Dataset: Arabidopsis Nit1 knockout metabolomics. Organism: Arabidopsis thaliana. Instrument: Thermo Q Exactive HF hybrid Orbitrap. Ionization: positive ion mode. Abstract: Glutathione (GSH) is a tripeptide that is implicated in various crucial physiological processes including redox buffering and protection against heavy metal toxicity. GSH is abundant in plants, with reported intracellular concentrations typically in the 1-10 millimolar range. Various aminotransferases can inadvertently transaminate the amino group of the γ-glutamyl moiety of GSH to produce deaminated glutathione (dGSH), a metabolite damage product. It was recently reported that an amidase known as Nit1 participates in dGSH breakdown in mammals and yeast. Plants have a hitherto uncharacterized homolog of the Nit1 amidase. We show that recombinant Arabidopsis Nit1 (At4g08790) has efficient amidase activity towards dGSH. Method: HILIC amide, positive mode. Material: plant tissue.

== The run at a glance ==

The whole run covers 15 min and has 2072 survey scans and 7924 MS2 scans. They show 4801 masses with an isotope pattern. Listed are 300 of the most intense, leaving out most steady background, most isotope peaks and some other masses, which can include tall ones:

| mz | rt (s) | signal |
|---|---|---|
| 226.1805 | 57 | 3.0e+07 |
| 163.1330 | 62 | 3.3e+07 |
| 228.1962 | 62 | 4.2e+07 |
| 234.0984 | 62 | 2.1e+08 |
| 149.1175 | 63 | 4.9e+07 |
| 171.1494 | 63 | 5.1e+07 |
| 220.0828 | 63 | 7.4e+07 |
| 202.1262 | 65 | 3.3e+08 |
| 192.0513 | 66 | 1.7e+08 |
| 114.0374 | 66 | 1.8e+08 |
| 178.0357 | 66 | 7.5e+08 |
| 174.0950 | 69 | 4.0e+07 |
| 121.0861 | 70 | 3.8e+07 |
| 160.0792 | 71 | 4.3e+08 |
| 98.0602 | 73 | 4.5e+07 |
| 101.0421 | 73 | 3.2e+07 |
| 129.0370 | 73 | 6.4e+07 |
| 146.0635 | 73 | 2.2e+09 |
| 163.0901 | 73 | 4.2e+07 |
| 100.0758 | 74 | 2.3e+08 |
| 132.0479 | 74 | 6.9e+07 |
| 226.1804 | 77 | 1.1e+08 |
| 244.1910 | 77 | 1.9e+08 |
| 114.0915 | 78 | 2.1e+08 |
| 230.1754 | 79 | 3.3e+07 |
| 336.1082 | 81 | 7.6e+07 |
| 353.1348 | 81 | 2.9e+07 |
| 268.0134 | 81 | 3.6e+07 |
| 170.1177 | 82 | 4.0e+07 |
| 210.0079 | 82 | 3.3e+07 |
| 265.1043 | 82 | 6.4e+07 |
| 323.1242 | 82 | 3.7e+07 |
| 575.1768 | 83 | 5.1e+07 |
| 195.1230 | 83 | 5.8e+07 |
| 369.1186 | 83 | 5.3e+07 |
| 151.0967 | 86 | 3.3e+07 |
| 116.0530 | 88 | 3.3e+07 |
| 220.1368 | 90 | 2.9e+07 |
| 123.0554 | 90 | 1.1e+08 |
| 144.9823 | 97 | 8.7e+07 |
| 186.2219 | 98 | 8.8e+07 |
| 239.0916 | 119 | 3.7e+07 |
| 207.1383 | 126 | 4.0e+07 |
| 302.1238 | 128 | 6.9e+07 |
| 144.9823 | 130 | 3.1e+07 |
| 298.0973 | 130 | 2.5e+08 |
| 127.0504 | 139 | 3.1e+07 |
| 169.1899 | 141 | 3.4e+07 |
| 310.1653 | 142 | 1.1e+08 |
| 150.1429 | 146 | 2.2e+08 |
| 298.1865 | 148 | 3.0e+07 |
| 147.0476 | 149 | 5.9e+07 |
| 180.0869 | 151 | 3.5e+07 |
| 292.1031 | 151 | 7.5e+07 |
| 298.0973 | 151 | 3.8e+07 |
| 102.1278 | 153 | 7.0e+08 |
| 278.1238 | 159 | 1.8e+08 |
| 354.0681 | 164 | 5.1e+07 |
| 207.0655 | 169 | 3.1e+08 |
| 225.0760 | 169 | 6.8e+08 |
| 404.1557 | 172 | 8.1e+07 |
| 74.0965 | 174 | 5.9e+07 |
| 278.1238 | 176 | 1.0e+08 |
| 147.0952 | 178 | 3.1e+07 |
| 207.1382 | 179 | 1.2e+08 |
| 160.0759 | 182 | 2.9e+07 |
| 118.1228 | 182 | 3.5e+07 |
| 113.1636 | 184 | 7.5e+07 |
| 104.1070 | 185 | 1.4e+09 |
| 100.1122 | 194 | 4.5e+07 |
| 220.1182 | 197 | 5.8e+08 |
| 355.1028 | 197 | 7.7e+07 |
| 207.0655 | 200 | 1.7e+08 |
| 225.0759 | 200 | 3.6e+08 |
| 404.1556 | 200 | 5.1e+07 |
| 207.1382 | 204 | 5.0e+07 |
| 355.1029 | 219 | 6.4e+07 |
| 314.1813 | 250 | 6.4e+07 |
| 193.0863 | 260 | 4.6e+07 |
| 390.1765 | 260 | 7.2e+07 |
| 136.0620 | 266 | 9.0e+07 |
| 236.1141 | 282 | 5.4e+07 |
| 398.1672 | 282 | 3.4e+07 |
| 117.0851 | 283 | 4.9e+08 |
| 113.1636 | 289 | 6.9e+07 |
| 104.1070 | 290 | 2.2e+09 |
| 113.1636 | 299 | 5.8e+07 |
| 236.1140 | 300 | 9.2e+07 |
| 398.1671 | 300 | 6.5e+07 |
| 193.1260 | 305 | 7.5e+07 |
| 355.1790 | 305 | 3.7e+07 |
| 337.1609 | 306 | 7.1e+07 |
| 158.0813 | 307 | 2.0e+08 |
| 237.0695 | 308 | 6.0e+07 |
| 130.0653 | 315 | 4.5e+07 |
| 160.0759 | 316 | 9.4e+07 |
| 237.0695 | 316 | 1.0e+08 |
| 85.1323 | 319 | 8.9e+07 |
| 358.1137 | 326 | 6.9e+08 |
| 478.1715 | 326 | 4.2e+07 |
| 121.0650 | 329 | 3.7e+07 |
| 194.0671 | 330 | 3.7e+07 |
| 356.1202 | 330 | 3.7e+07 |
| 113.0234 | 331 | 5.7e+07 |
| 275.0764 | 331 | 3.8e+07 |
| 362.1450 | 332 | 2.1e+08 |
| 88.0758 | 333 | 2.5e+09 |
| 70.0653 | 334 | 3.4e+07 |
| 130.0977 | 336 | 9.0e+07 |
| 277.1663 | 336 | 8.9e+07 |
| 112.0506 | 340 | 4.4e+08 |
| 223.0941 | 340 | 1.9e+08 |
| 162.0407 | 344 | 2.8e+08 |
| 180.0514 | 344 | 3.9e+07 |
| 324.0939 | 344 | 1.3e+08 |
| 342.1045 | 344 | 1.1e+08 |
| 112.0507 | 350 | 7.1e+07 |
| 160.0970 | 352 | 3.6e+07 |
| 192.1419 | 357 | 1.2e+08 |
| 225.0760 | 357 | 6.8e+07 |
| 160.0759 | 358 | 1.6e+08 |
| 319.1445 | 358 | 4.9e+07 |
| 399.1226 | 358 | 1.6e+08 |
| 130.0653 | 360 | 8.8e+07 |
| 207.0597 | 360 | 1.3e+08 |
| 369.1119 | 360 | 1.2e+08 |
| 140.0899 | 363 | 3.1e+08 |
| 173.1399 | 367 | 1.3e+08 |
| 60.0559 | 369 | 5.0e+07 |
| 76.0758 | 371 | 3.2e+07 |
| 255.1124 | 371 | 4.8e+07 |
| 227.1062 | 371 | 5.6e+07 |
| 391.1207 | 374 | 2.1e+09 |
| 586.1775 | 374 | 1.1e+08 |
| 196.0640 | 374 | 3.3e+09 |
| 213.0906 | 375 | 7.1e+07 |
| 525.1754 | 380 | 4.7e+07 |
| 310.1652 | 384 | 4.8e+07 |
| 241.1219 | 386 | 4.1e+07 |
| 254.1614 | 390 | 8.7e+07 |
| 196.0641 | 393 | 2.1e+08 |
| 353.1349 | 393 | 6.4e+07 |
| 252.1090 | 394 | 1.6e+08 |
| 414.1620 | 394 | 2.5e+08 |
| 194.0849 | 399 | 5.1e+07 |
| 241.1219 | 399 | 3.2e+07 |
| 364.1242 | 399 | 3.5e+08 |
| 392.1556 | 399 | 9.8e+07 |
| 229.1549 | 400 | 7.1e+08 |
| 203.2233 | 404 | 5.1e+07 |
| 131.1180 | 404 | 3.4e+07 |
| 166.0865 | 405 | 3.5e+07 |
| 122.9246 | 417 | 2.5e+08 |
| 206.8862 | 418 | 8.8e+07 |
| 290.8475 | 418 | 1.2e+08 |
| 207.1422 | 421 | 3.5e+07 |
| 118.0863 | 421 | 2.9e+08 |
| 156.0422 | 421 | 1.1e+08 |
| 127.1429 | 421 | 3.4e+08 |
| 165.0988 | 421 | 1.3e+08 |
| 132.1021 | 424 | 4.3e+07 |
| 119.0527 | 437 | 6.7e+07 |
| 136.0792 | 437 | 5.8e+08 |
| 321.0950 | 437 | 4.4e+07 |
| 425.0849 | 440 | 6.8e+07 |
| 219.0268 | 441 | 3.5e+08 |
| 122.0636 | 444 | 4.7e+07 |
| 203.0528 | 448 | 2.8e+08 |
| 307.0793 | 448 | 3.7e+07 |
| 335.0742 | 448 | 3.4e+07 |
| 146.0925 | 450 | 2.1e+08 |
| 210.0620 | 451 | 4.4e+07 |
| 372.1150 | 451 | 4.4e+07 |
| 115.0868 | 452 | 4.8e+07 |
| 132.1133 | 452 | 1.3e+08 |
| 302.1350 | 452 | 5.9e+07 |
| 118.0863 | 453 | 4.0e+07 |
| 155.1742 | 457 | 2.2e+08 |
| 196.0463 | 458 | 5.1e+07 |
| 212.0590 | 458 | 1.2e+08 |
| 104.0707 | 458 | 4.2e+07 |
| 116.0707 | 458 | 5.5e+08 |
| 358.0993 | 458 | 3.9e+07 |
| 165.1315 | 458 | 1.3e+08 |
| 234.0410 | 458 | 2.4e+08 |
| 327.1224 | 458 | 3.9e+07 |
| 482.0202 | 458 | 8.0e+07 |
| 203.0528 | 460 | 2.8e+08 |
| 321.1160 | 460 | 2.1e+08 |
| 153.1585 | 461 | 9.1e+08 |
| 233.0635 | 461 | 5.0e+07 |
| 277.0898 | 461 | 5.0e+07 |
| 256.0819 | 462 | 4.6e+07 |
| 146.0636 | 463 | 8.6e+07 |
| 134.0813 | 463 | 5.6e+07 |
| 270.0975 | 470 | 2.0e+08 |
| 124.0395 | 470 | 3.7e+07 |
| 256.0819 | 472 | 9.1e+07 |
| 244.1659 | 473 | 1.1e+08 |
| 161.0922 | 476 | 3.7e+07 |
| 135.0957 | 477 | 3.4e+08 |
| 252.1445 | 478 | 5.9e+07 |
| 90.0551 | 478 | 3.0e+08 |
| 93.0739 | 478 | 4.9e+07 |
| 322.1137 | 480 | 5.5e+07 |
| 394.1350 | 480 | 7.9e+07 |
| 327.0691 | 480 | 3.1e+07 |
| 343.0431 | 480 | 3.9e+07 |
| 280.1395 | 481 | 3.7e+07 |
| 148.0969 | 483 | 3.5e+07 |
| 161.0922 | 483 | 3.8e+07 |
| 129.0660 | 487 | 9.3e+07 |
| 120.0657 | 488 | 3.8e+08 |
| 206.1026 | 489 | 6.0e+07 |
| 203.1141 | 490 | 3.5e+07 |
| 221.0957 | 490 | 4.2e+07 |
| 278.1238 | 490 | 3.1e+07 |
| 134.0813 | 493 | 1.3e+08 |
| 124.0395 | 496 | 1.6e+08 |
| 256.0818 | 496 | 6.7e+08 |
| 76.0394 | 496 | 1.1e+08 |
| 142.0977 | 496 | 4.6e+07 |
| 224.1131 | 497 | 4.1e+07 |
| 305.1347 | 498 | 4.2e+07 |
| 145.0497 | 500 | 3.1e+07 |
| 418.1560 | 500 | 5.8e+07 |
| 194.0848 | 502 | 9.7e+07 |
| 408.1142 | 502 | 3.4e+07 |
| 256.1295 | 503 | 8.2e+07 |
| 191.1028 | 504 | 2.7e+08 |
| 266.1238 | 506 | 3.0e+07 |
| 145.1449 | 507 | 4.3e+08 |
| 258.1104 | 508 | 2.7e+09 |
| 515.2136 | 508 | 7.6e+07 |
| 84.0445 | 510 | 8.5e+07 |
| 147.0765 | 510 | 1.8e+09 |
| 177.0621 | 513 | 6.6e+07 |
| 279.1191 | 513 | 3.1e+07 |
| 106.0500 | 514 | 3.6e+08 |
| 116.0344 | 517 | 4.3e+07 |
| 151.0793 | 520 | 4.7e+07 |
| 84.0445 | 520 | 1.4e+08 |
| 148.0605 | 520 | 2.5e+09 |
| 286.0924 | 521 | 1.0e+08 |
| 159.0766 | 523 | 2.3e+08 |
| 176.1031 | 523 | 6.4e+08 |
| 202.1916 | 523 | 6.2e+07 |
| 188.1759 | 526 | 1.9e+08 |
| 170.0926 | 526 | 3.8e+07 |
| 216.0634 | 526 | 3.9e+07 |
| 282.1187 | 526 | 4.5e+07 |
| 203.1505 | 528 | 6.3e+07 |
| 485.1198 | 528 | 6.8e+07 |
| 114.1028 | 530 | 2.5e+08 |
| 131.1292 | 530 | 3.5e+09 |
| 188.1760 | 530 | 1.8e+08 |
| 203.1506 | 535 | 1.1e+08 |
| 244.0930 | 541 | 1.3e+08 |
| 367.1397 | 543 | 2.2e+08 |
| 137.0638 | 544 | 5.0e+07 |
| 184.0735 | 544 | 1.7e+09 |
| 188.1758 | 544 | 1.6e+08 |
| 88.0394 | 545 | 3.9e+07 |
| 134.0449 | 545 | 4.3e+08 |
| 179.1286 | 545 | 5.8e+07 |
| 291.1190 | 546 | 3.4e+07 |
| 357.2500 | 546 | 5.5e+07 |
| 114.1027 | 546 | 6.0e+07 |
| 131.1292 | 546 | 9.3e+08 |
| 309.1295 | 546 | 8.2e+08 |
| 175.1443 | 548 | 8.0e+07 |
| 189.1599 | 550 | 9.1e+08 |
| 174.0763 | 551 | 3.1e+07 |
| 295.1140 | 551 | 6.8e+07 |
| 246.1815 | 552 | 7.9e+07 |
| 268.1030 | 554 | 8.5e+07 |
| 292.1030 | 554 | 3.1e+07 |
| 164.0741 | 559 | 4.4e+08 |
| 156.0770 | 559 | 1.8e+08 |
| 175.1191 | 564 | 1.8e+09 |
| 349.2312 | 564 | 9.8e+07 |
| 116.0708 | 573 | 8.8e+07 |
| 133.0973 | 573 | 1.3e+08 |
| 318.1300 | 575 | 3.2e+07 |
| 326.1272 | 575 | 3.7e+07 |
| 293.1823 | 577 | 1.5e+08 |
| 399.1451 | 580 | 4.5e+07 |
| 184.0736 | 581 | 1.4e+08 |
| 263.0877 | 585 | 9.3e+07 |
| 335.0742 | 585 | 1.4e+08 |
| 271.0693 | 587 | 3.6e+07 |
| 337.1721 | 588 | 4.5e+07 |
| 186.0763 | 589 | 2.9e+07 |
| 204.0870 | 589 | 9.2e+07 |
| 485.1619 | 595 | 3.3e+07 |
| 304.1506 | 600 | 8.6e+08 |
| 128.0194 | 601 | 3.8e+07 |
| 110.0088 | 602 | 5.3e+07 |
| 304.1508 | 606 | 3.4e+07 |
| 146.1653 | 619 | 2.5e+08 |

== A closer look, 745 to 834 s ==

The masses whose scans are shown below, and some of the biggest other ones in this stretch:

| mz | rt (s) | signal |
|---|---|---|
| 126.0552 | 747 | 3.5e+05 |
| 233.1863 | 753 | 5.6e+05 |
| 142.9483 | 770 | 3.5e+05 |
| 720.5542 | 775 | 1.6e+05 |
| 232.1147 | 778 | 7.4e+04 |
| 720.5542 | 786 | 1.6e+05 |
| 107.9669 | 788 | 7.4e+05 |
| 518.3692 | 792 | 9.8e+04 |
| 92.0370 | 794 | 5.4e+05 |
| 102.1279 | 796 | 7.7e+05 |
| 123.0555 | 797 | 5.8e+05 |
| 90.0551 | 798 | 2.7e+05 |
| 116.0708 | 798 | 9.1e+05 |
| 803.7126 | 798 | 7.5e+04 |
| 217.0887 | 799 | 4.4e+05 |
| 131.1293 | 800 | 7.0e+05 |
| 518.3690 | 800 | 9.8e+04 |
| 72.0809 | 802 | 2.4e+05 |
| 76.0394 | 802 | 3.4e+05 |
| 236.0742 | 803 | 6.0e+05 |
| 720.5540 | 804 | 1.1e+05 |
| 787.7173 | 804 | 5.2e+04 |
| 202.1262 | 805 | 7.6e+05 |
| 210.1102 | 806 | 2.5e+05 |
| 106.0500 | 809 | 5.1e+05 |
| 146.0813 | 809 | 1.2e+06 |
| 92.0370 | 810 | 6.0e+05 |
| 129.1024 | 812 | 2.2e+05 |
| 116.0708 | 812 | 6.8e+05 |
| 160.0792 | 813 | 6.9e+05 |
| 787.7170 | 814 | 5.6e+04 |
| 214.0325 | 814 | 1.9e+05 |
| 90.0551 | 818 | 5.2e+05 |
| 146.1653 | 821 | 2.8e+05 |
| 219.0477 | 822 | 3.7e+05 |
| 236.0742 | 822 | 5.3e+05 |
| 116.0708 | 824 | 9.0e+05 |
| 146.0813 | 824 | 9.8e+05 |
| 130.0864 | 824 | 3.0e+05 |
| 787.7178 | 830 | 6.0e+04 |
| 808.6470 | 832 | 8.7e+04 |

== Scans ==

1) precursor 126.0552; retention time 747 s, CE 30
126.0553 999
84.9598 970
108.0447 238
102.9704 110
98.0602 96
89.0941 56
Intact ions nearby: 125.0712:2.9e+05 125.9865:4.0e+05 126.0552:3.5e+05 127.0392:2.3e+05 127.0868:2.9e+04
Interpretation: Ion formula probably C6H8NO2+. The spectrum may be mixed.

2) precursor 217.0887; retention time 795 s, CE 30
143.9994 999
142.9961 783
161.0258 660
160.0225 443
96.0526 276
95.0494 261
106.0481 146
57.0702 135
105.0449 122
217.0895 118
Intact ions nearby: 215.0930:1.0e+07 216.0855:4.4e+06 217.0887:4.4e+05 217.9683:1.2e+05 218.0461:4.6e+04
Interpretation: Likely magnesium adduct ion: MgC4H16N3O4Na+. Estimated probability 0.55.

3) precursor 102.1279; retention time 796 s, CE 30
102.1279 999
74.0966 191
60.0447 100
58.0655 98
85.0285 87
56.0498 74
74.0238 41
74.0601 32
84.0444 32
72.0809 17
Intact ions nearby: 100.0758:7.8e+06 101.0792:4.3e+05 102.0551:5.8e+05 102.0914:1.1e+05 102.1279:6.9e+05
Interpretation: [M+H]+ of C6H15N; best candidate, uncertain: Triethylamine, CCN(CC)CC. The spectrum may be mixed.

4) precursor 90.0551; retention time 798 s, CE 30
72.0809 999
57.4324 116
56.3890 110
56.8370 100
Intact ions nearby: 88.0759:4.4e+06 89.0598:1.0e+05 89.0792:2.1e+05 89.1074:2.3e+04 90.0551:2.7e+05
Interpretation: The ion is C3H8NO2+. This scan alone may not settle the call. Much of the strong signal is not assigned to this ion.

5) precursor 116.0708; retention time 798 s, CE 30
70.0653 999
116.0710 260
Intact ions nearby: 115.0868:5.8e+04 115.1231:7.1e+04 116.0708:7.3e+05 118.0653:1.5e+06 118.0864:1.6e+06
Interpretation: Ion C5H10NO2+, likely [M+H]+ of C5H9NO2; structure open. Estimated probability 0.73. Class: Carboxylic acids and derivatives. This scan alone may not settle the call.
Peak assignments:
116.0710 C5H10NO2+ precursor
70.0653 C4H8N+
Structure candidates for C5H9NO2 [M+H]+, most likely first:
Proline, O=C(O)C1CCCN1, p=0.32
none of these, p=0.68

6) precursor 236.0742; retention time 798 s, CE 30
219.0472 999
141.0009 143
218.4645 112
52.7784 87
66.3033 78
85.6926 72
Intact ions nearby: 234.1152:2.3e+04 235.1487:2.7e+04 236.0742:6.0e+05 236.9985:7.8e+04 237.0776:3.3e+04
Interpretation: Diphenylsulfone, O=S(=O)(c1ccccc1)c1ccccc1; C12H10O2S, [M+NH4]+. No standard was run. Estimated probability 0.95.
Peak assignments:
219.0472 C12H11O2S+
141.0009 C6H5O2S+ (piece *S(=O)(=O)c1ccccc1)
Structure candidates for C12H10O2S [M+NH4]+, most likely first:
Diphenylsulfone, O=S(=O)(c1ccccc1)c1ccccc1, p=0.95
none of these, p=0.05

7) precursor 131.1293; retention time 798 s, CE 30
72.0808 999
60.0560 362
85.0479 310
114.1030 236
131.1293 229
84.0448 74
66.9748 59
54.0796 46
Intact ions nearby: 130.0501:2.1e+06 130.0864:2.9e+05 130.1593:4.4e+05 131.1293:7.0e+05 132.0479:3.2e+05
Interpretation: [M+H]+ of C5H14N4; best candidate, uncertain: Agmatine, N=C(N)NCCCCN. Estimated probability 0.69.
Peak assignments:
131.1293 C5H15N4+ precursor
114.1030 C5H12N3+
72.0808 C4H10N+
Structure candidates for C5H14N4 [M+H]+, most likely first:
Agmatine, N=C(N)NCCCCN, p=0.69
none of these, p=0.31

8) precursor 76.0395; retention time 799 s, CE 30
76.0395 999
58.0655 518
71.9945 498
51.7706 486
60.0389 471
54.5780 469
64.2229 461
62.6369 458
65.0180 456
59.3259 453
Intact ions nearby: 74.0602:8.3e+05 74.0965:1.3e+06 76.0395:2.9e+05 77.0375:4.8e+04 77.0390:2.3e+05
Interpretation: Ion formula probably C2H6NO2+. Much of the strong signal is not assigned to this ion.

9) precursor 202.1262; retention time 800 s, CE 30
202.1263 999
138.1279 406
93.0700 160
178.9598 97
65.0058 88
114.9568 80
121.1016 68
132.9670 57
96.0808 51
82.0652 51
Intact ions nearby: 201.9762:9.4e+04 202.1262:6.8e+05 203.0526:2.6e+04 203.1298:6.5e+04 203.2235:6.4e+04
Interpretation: [M+H]+ of C10H19NOS, probably 9-methanesulfinylnonanenitrile, C[S+]([O-])CCCCCCCCC#N. Estimated probability 0.78.
Peak assignments:
202.1263 C10H20NOS+ precursor
138.1279 C9H16N+ (piece *CCCCCCCCC#N)
121.1016 C9H13+
96.0808 C6H10N+ (piece *CCCCCC#N)
93.0700 C7H9+
82.0652 C5H8N+ (piece *CCCCC#N)
65.0058 CH5OS+
Structure candidates for C10H19NOS [M+H]+, most likely first:
9-methanesulfinylnonanenitrile, C[S+]([O-])CCCCCCCCC#N, p=0.78
none of these, p=0.22

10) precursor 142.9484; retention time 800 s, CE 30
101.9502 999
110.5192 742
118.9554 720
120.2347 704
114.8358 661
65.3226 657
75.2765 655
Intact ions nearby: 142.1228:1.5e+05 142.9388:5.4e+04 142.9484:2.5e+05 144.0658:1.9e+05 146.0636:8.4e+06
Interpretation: Likely inorganic or metal-containing ion. This scan alone may not settle the call. Estimated probability 0.78.

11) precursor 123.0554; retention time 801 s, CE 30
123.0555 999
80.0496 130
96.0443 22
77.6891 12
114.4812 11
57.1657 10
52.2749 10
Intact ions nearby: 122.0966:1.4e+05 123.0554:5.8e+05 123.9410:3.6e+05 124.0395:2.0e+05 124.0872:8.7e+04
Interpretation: Nicotinamide, NC(=O)c1cccnc1; C6H6N2O, [M+H]+. No standard was run. Estimated probability 0.91.
Peak assignments:
123.0555 C6H7N2O+ precursor
96.0443 C5H6NO+
80.0496 C5H6N+
Structure candidates for C6H6N2O [M+H]+, most likely first:
Nicotinamide, NC(=O)c1cccnc1, p=0.91
none of these, p=0.09

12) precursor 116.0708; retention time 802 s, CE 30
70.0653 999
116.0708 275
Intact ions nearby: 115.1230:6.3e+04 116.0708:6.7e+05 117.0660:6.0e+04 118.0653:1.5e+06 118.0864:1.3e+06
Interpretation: Ion C5H10NO2+, likely [M+H]+ of C5H9NO2; structure open. This scan alone may not settle the call. Estimated probability 0.73.
Peak assignments:
116.0708 C5H10NO2+ precursor
70.0653 C4H8N+
Structure candidates for C5H9NO2 [M+H]+, most likely first:
Proline, O=C(O)C1CCCN1, p=0.32
none of these, p=0.68

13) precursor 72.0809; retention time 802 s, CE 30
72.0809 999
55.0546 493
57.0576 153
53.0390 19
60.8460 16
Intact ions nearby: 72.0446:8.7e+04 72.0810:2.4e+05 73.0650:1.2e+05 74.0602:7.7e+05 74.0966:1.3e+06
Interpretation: The ion is C4H10N+. May be an in-source fragment. Estimated probability 1.00.
Peak assignments:
72.0809 C4H10N+ precursor
55.0546 C4H7+

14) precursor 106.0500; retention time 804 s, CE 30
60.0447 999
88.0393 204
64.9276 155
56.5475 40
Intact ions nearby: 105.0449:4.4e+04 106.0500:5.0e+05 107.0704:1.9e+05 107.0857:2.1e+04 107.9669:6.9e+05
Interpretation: [M+H]+ of C3H7NO3; best candidate, uncertain: SERINE, NC(CO)C(=O)O. Estimated probability 0.62. Class: Carboxylic acids and derivatives.
Peak assignments:
88.0393 C3H6NO2+
60.0447 C2H6NO+
Structure candidates for C3H7NO3 [M+H]+, most likely first:
SERINE, NC(CO)C(=O)O, p=0.62
none of these, p=0.38

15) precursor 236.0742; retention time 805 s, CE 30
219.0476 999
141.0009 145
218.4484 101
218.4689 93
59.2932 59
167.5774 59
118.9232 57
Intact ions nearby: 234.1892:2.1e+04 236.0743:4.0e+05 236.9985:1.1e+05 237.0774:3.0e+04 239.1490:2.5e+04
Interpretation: Ion formula probably C12H14NO2S+. Estimated probability 0.86.
Peak assignments:
219.0476 C12H11O2S+
141.0009 C6H5O2S+

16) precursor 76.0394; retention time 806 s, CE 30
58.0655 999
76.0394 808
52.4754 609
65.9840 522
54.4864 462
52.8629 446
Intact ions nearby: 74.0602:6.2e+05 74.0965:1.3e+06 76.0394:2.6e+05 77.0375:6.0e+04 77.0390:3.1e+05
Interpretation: Ion formula probably C2H6NO2+. This scan alone may not settle the call. Much of the strong signal is not assigned to this ion.

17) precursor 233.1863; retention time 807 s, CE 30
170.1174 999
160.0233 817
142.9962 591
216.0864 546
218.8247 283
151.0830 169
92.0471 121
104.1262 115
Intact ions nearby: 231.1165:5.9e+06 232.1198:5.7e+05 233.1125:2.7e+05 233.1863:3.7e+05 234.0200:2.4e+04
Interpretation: Ion formula probably C11H25N2O3+. Much of the strong signal is not assigned to this ion.

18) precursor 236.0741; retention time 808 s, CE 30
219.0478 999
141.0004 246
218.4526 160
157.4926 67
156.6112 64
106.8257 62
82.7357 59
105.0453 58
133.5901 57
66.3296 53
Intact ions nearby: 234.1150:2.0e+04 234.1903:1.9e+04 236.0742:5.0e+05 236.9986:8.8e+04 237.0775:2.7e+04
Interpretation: Diphenylsulfone, O=S(=O)(c1ccccc1)c1ccccc1 or a close isomer (C12H10O2S, [M+NH4]+). Estimated probability 0.95.
Peak assignments:
219.0478 C12H11O2S+
141.0004 C6H5O2S+
Structure candidates for C12H10O2S [M+NH4]+, most likely first:
Diphenylsulfone, O=S(=O)(c1ccccc1)c1ccccc1, p=0.48
none of these, p=0.52

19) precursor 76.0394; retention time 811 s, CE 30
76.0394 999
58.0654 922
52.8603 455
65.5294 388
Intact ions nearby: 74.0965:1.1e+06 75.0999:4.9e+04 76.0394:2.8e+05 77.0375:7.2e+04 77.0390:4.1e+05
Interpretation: Ion formula probably C2H6NO2+. This scan alone may not settle the call. Much of the strong signal is not assigned to this ion.

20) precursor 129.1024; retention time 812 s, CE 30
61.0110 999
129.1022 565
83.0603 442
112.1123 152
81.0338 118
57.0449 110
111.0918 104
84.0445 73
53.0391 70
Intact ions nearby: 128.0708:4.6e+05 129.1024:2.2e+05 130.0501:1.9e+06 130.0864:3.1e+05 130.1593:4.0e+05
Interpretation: Ion C6H13N2O+, likely [M+H]+ of C6H12N2O; structure open. The spectrum may be mixed.

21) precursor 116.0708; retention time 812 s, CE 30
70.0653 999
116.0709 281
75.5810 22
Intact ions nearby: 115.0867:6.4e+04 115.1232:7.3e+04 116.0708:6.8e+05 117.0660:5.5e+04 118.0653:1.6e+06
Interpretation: [M+H]+ of C5H9NO2, probably Proline, O=C(O)C1CCCN1. This scan alone may not settle the call. Estimated probability 0.84.
Peak assignments:
116.0709 C5H10NO2+ precursor
70.0653 C4H8N+ pyrrolinium (proline/pyrrolidine immonium)
Structure candidates for C5H9NO2 [M+H]+, most likely first:
Proline, O=C(O)C1CCCN1, p=0.84
none of these, p=0.16

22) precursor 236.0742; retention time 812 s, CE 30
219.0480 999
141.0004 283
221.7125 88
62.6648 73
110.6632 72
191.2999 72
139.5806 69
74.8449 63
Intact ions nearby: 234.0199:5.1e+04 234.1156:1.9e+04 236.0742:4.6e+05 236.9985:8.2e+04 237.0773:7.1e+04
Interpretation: Diphenylsulfone, O=S(=O)(c1ccccc1)c1ccccc1; C12H10O2S, [M+NH4]+. No standard was run. Estimated probability 0.95.
Peak assignments:
219.0480 C12H11O2S+
141.0004 C6H5O2S+ (piece *S(=O)(=O)c1ccccc1)
Structure candidates for C12H10O2S [M+NH4]+, most likely first:
Diphenylsulfone, O=S(=O)(c1ccccc1)c1ccccc1, p=0.95
none of these, p=0.05

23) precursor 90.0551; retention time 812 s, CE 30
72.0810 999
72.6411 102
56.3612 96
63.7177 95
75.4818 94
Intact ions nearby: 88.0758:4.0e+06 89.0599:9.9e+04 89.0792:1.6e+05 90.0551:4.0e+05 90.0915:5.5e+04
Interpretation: The ion is C3H8NO2+. This scan alone may not settle the call. Much of the strong signal is not assigned to this ion.

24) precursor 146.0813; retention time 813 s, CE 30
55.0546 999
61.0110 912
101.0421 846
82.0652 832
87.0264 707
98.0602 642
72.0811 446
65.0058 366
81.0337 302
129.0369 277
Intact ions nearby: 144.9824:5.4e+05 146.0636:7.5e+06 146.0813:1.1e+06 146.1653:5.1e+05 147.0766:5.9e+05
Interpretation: Tentatively N-Isobutyrylglycine, CC(C)C(=O)NCC(=O)O or a related isomer (C6H11NO3, [M+H]+). Estimated probability 0.65. The spectrum may be mixed.
Peak assignments:
98.0602 C5H8NO+
82.0652 C5H8N+
81.0337 C5H5O+
72.0811 C4H10N+
55.0546 C4H7+
Structure candidates for C6H11NO3 [M+H]+, most likely first:
N-Isobutyrylglycine, CC(C)C(=O)NCC(=O)O, p=0.27
O=C(O)C1CCC(O)CN1, p=0.04
none of these, p=0.69

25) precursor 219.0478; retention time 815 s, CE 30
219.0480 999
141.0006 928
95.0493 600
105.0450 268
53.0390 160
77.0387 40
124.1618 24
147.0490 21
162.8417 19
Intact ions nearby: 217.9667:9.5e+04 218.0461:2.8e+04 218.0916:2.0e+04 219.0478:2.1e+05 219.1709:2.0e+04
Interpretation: [M+H]+ of C12H10O2S, probably Diphenylsulfone, O=S(=O)(c1ccccc1)c1ccccc1. Estimated probability 0.90.
Peak assignments:
219.0480 C12H11O2S+ precursor
141.0006 C6H5O2S+ (piece *S(=O)(=O)c1ccccc1)
95.0493 C6H7O+
77.0387 C6H5+ phenyl
53.0390 C4H5+
Structure candidates for C12H10O2S [M+H]+, most likely first:
Diphenylsulfone, O=S(=O)(c1ccccc1)c1ccccc1, p=0.90
none of these, p=0.10

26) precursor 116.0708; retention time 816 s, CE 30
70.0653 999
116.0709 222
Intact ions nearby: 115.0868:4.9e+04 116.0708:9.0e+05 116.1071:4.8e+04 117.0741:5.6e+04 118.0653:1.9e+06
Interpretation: Ion C5H10NO2+, likely [M+H]+ of C5H9NO2; structure open. This scan alone may not settle the call. Estimated probability 0.73.
Peak assignments:
116.0709 C5H10NO2+ precursor
70.0653 C4H8N+
Structure candidates for C5H9NO2 [M+H]+, most likely first:
Proline, O=C(O)C1CCCN1, p=0.32
none of these, p=0.68

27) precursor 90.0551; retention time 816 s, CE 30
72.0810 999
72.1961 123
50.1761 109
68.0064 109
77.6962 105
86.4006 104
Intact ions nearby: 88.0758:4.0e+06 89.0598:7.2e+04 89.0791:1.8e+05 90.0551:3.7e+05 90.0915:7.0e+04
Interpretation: Ion formula probably C3H8NO2+. This scan alone may not settle the call. Much of the strong signal is not assigned to this ion.

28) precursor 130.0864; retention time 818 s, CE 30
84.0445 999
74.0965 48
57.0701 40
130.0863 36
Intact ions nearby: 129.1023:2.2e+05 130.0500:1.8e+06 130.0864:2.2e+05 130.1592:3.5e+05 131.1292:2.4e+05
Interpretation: [M+H]+ of C6H11NO2; best candidate, uncertain: Pipecolic acid, O=C(O)C1CCCCN1. Estimated probability 0.64. The spectrum may be mixed.
Peak assignments:
130.0863 C6H12NO2+ precursor
84.0445 C4H6NO+
74.0965 C4H12N+
57.0701 C4H9+
Structure candidates for C6H11NO2 [M+H]+, most likely first:
Pipecolic acid, O=C(O)C1CCCCN1, p=0.64
none of these, p=0.36

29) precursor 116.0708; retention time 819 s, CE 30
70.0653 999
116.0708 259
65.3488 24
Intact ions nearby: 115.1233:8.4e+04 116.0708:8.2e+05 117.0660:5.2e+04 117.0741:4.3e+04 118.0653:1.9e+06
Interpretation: Proline, O=C(O)C1CCCN1; C5H9NO2, [M+H]+. No standard was run. This scan alone may not settle the call. Estimated probability 0.90.
Peak assignments:
116.0708 C5H10NO2+ precursor
70.0653 C4H8N+ pyrrolinium (proline/pyrrolidine immonium)
Structure candidates for C5H9NO2 [M+H]+, most likely first:
Proline, O=C(O)C1CCCN1, p=0.90
none of these, p=0.10

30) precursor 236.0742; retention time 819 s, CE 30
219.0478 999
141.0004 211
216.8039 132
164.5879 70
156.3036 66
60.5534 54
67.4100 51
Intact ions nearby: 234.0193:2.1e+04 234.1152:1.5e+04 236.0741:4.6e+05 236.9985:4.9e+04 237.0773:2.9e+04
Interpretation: [M+NH4]+ of C12H10O2S, probably Diphenylsulfone, O=S(=O)(c1ccccc1)c1ccccc1. Estimated probability 0.80.
Peak assignments:
219.0478 C12H11O2S+
141.0004 C6H5O2S+ (piece *S(=O)(=O)c1ccccc1)
Structure candidates for C12H10O2S [M+NH4]+, most likely first:
Diphenylsulfone, O=S(=O)(c1ccccc1)c1ccccc1, p=0.80
none of these, p=0.20

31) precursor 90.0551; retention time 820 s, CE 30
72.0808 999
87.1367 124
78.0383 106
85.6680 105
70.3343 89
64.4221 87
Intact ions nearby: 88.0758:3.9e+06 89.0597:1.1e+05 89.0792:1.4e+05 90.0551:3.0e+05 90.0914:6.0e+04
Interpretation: The ion is C3H8NO2+. This scan alone may not settle the call. Much of the strong signal is not assigned to this ion.

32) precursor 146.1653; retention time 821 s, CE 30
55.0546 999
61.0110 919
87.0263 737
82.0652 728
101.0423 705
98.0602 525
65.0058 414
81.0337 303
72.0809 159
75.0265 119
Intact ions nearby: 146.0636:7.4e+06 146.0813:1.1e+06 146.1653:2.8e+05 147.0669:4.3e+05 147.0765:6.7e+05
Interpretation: [M+H]+ of C7H19N3; best candidate, uncertain: spermidine, NCCCCNCCCN. Much of the strong signal is not assigned to this ion. The spectrum may be mixed.

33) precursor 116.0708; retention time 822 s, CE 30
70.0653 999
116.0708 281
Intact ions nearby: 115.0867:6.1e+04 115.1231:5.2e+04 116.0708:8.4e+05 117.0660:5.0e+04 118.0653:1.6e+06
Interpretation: [M+H]+ of C5H9NO2, probably Proline, O=C(O)C1CCCN1. This scan alone may not settle the call. Estimated probability 0.89.
Peak assignments:
116.0708 C5H10NO2+ precursor
70.0653 C4H8N+ pyrrolinium (proline/pyrrolidine immonium)
Structure candidates for C5H9NO2 [M+H]+, most likely first:
Proline, O=C(O)C1CCCN1, p=0.89
none of these, p=0.11

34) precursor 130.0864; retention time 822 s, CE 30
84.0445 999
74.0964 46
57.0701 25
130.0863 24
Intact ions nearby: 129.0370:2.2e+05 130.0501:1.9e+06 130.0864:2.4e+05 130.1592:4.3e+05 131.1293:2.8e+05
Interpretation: [M+H]+ of C6H11NO2; best candidate, uncertain: Pipecolic acid, O=C(O)C1CCCCN1. Estimated probability 0.64. The spectrum may be mixed.
Peak assignments:
130.0863 C6H12NO2+ precursor
84.0445 C4H6NO+
74.0964 C4H12N+
Structure candidates for C6H11NO2 [M+H]+, most likely first:
Pipecolic acid, O=C(O)C1CCCCN1, p=0.64
none of these, p=0.36

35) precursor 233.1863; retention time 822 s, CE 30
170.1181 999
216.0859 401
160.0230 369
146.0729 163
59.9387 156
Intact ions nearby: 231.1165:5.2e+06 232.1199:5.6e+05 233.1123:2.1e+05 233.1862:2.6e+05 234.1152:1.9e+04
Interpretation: Ion formula probably C11H25N2O3+. Much of the strong signal is not assigned to this ion.

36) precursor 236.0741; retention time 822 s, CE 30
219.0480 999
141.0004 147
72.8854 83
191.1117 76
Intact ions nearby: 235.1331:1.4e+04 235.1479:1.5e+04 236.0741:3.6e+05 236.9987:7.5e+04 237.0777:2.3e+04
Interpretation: Ion formula probably C12H14NO2S+. Estimated probability 0.71.
Peak assignments:
219.0480 C12H11O2S+
141.0004 C6H5O2S+

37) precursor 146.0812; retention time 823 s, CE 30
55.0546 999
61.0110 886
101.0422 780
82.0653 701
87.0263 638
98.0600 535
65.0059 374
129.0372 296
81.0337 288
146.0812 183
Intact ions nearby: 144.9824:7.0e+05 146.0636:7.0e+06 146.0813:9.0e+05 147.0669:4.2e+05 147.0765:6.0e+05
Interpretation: Tentatively N-Isobutyrylglycine, CC(C)C(=O)NCC(=O)O or a related isomer (C6H11NO3, [M+H]+). The spectrum may be mixed.

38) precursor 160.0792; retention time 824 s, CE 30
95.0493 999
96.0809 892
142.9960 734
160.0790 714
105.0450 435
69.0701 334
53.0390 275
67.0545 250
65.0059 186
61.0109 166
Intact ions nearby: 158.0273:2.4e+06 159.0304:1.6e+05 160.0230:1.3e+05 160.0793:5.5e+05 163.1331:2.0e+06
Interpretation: [M+H]+ of C7H13NOS; best candidate, uncertain: 6-methylsulfinylhexanenitrile, C[S+]([O-])CCCCCC#N. Estimated probability 0.52.
Peak assignments:
160.0790 C7H14NOS+ precursor
96.0809 C6H10N+
95.0493 C6H7O+
69.0701 C5H9+
67.0545 C5H7+
65.0059 CH5OS+
61.0109 C2H5S+
53.0390 C4H5+
Structure candidates for C7H13NOS [M+H]+, most likely first:
6-methylsulfinylhexanenitrile, C[S+]([O-])CCCCCC#N, p=0.52
6-(methylthio)hexanenitrile oxide, CSCCCCCC#[N+][O-], p=0.07
none of these, p=0.41

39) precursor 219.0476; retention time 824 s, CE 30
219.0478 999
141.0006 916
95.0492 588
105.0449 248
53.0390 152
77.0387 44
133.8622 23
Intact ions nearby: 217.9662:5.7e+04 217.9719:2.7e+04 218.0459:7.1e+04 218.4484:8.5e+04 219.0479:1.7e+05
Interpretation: [M+H]+ of C12H10O2S, probably Diphenylsulfone, O=S(=O)(c1ccccc1)c1ccccc1. Estimated probability 0.90.
Peak assignments:
219.0478 C12H11O2S+ precursor
141.0006 C6H5O2S+ (piece *S(=O)(=O)c1ccccc1)
95.0492 C6H7O+
77.0387 C6H5+ phenyl
53.0390 C4H5+
Structure candidates for C12H10O2S [M+H]+, most likely first:
Diphenylsulfone, O=S(=O)(c1ccccc1)c1ccccc1, p=0.90
none of these, p=0.10

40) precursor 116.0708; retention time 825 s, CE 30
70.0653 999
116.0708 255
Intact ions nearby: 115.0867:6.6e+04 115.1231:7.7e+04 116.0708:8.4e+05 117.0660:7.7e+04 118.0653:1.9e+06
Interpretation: Ion C5H10NO2+, likely [M+H]+ of C5H9NO2; structure open. Estimated probability 0.71.
Peak assignments:
116.0708 C5H10NO2+ precursor
70.0653 C4H8N+
Structure candidates for C5H9NO2 [M+H]+, most likely first:
Proline, O=C(O)C1CCCN1, p=0.36
none of these, p=0.64

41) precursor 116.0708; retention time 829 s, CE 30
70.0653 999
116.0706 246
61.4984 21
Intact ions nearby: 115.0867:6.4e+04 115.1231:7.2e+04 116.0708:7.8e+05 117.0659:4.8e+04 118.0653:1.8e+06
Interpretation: [M+H]+ of C5H9NO2, probably Proline, O=C(O)C1CCCN1. This scan alone may not settle the call. Estimated probability 0.84.
Peak assignments:
116.0706 C5H10NO2+ precursor
70.0653 C4H8N+ pyrrolinium (proline/pyrrolidine immonium)
Structure candidates for C5H9NO2 [M+H]+, most likely first:
Proline, O=C(O)C1CCCN1, p=0.84
none of these, p=0.16

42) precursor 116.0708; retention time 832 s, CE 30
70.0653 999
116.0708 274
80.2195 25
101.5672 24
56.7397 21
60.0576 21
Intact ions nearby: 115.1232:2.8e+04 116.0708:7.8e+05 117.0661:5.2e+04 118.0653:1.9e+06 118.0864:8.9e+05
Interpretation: Ion C5H10NO2+, likely [M+H]+ of C5H9NO2; structure open. This scan alone may not settle the call. Estimated probability 0.73.
Peak assignments:
116.0708 C5H10NO2+ precursor
70.0653 C4H8N+
Structure candidates for C5H9NO2 [M+H]+, most likely first:
Proline, O=C(O)C1CCCN1, p=0.32
none of these, p=0.68

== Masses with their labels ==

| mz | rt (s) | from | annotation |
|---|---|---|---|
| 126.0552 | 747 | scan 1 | tentatively C6H8NO2+ (the spectrum may be mixed) |
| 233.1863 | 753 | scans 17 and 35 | tentatively C11H25N2O3+ (the spectrum may be mixed) |
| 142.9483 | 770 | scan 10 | probably an inorganic or metal-containing ion |
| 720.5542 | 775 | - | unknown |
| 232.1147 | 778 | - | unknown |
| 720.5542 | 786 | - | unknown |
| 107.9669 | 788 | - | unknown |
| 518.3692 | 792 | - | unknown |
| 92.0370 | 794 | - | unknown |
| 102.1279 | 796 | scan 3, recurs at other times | tentatively Triethylamine, C6H15N [M+H]+ (the spectrum may be mixed), usually a lab contaminant (perhaps background, or a peak's tail) |
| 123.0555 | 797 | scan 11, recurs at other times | Nicotinamide, C6H6N2O [M+H]+ (perhaps background, or a peak's tail) |
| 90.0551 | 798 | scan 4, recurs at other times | probably C3H8NO2+ (the spectrum may be mixed) (perhaps background, or a peak's tail) |
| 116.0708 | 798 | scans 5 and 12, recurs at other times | probably C5H9NO2 [M+H]+ (perhaps background, or a peak's tail) |
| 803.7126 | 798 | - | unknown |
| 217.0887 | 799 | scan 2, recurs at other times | probably a magnesium adduct ion (perhaps background, or a peak's tail) |
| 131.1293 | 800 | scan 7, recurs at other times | tentatively Agmatine, C5H14N4 [M+H]+ (perhaps background, or a peak's tail) |
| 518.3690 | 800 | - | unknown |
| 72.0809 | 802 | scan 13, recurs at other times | C4H10N+ (perhaps background, or a peak's tail) |
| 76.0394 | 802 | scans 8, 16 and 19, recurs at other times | tentatively C2H6NO2+ (the spectrum may be mixed) (perhaps background, or a peak's tail) |
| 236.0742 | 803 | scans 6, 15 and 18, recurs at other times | Diphenylsulfone, C12H10O2S [M+NH4]+, usually a lab contaminant (perhaps background, or a peak's tail) |
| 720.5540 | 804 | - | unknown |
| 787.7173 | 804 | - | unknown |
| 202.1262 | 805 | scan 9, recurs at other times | likely 9-methanesulfinylnonanenitrile, C10H19NOS [M+H]+ (perhaps background, or a peak's tail) |
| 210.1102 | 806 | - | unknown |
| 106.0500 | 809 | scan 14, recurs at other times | tentatively SERINE, C3H7NO3 [M+H]+ (perhaps background, or a peak's tail) |
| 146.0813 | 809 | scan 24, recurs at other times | tentatively N-Isobutyrylglycine or an isomer, C6H11NO3 [M+H]+ (the spectrum may be mixed) (perhaps background, or a peak's tail) |
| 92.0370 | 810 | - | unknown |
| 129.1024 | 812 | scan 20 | probably C6H12N2O [M+H]+ (the spectrum may be mixed) |
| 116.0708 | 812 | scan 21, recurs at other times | likely Proline, C5H9NO2 [M+H]+ (perhaps background, or a peak's tail) |
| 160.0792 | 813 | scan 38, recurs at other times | tentatively 6-methylsulfinylhexanenitrile, C7H13NOS [M+H]+ (perhaps background, or a peak's tail) |
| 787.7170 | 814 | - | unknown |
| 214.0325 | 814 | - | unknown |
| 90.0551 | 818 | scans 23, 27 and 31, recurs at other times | probably C3H8NO2+ (the spectrum may be mixed) (perhaps background, or a peak's tail) |
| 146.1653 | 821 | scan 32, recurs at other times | tentatively spermidine, C7H19N3 [M+H]+ (the spectrum may be mixed) (perhaps background, or a peak's tail) |
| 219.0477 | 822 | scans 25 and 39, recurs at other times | likely Diphenylsulfone, C12H10O2S [M+H]+, usually a lab contaminant (perhaps background, or a peak's tail) |
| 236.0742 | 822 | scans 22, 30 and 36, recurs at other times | Diphenylsulfone, C12H10O2S [M+NH4]+, usually a lab contaminant (perhaps background, or a peak's tail) |
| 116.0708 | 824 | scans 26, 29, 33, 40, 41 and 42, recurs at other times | likely Proline, C5H9NO2 [M+H]+ (perhaps background, or a peak's tail) |
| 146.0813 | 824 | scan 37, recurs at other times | tentatively N-Isobutyrylglycine or an isomer, C6H11NO3 [M+H]+ (the spectrum may be mixed) (perhaps background, or a peak's tail) |
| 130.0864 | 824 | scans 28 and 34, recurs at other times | tentatively Pipecolic acid, C6H11NO2 [M+H]+ (the spectrum may be mixed) (perhaps background, or a peak's tail) |
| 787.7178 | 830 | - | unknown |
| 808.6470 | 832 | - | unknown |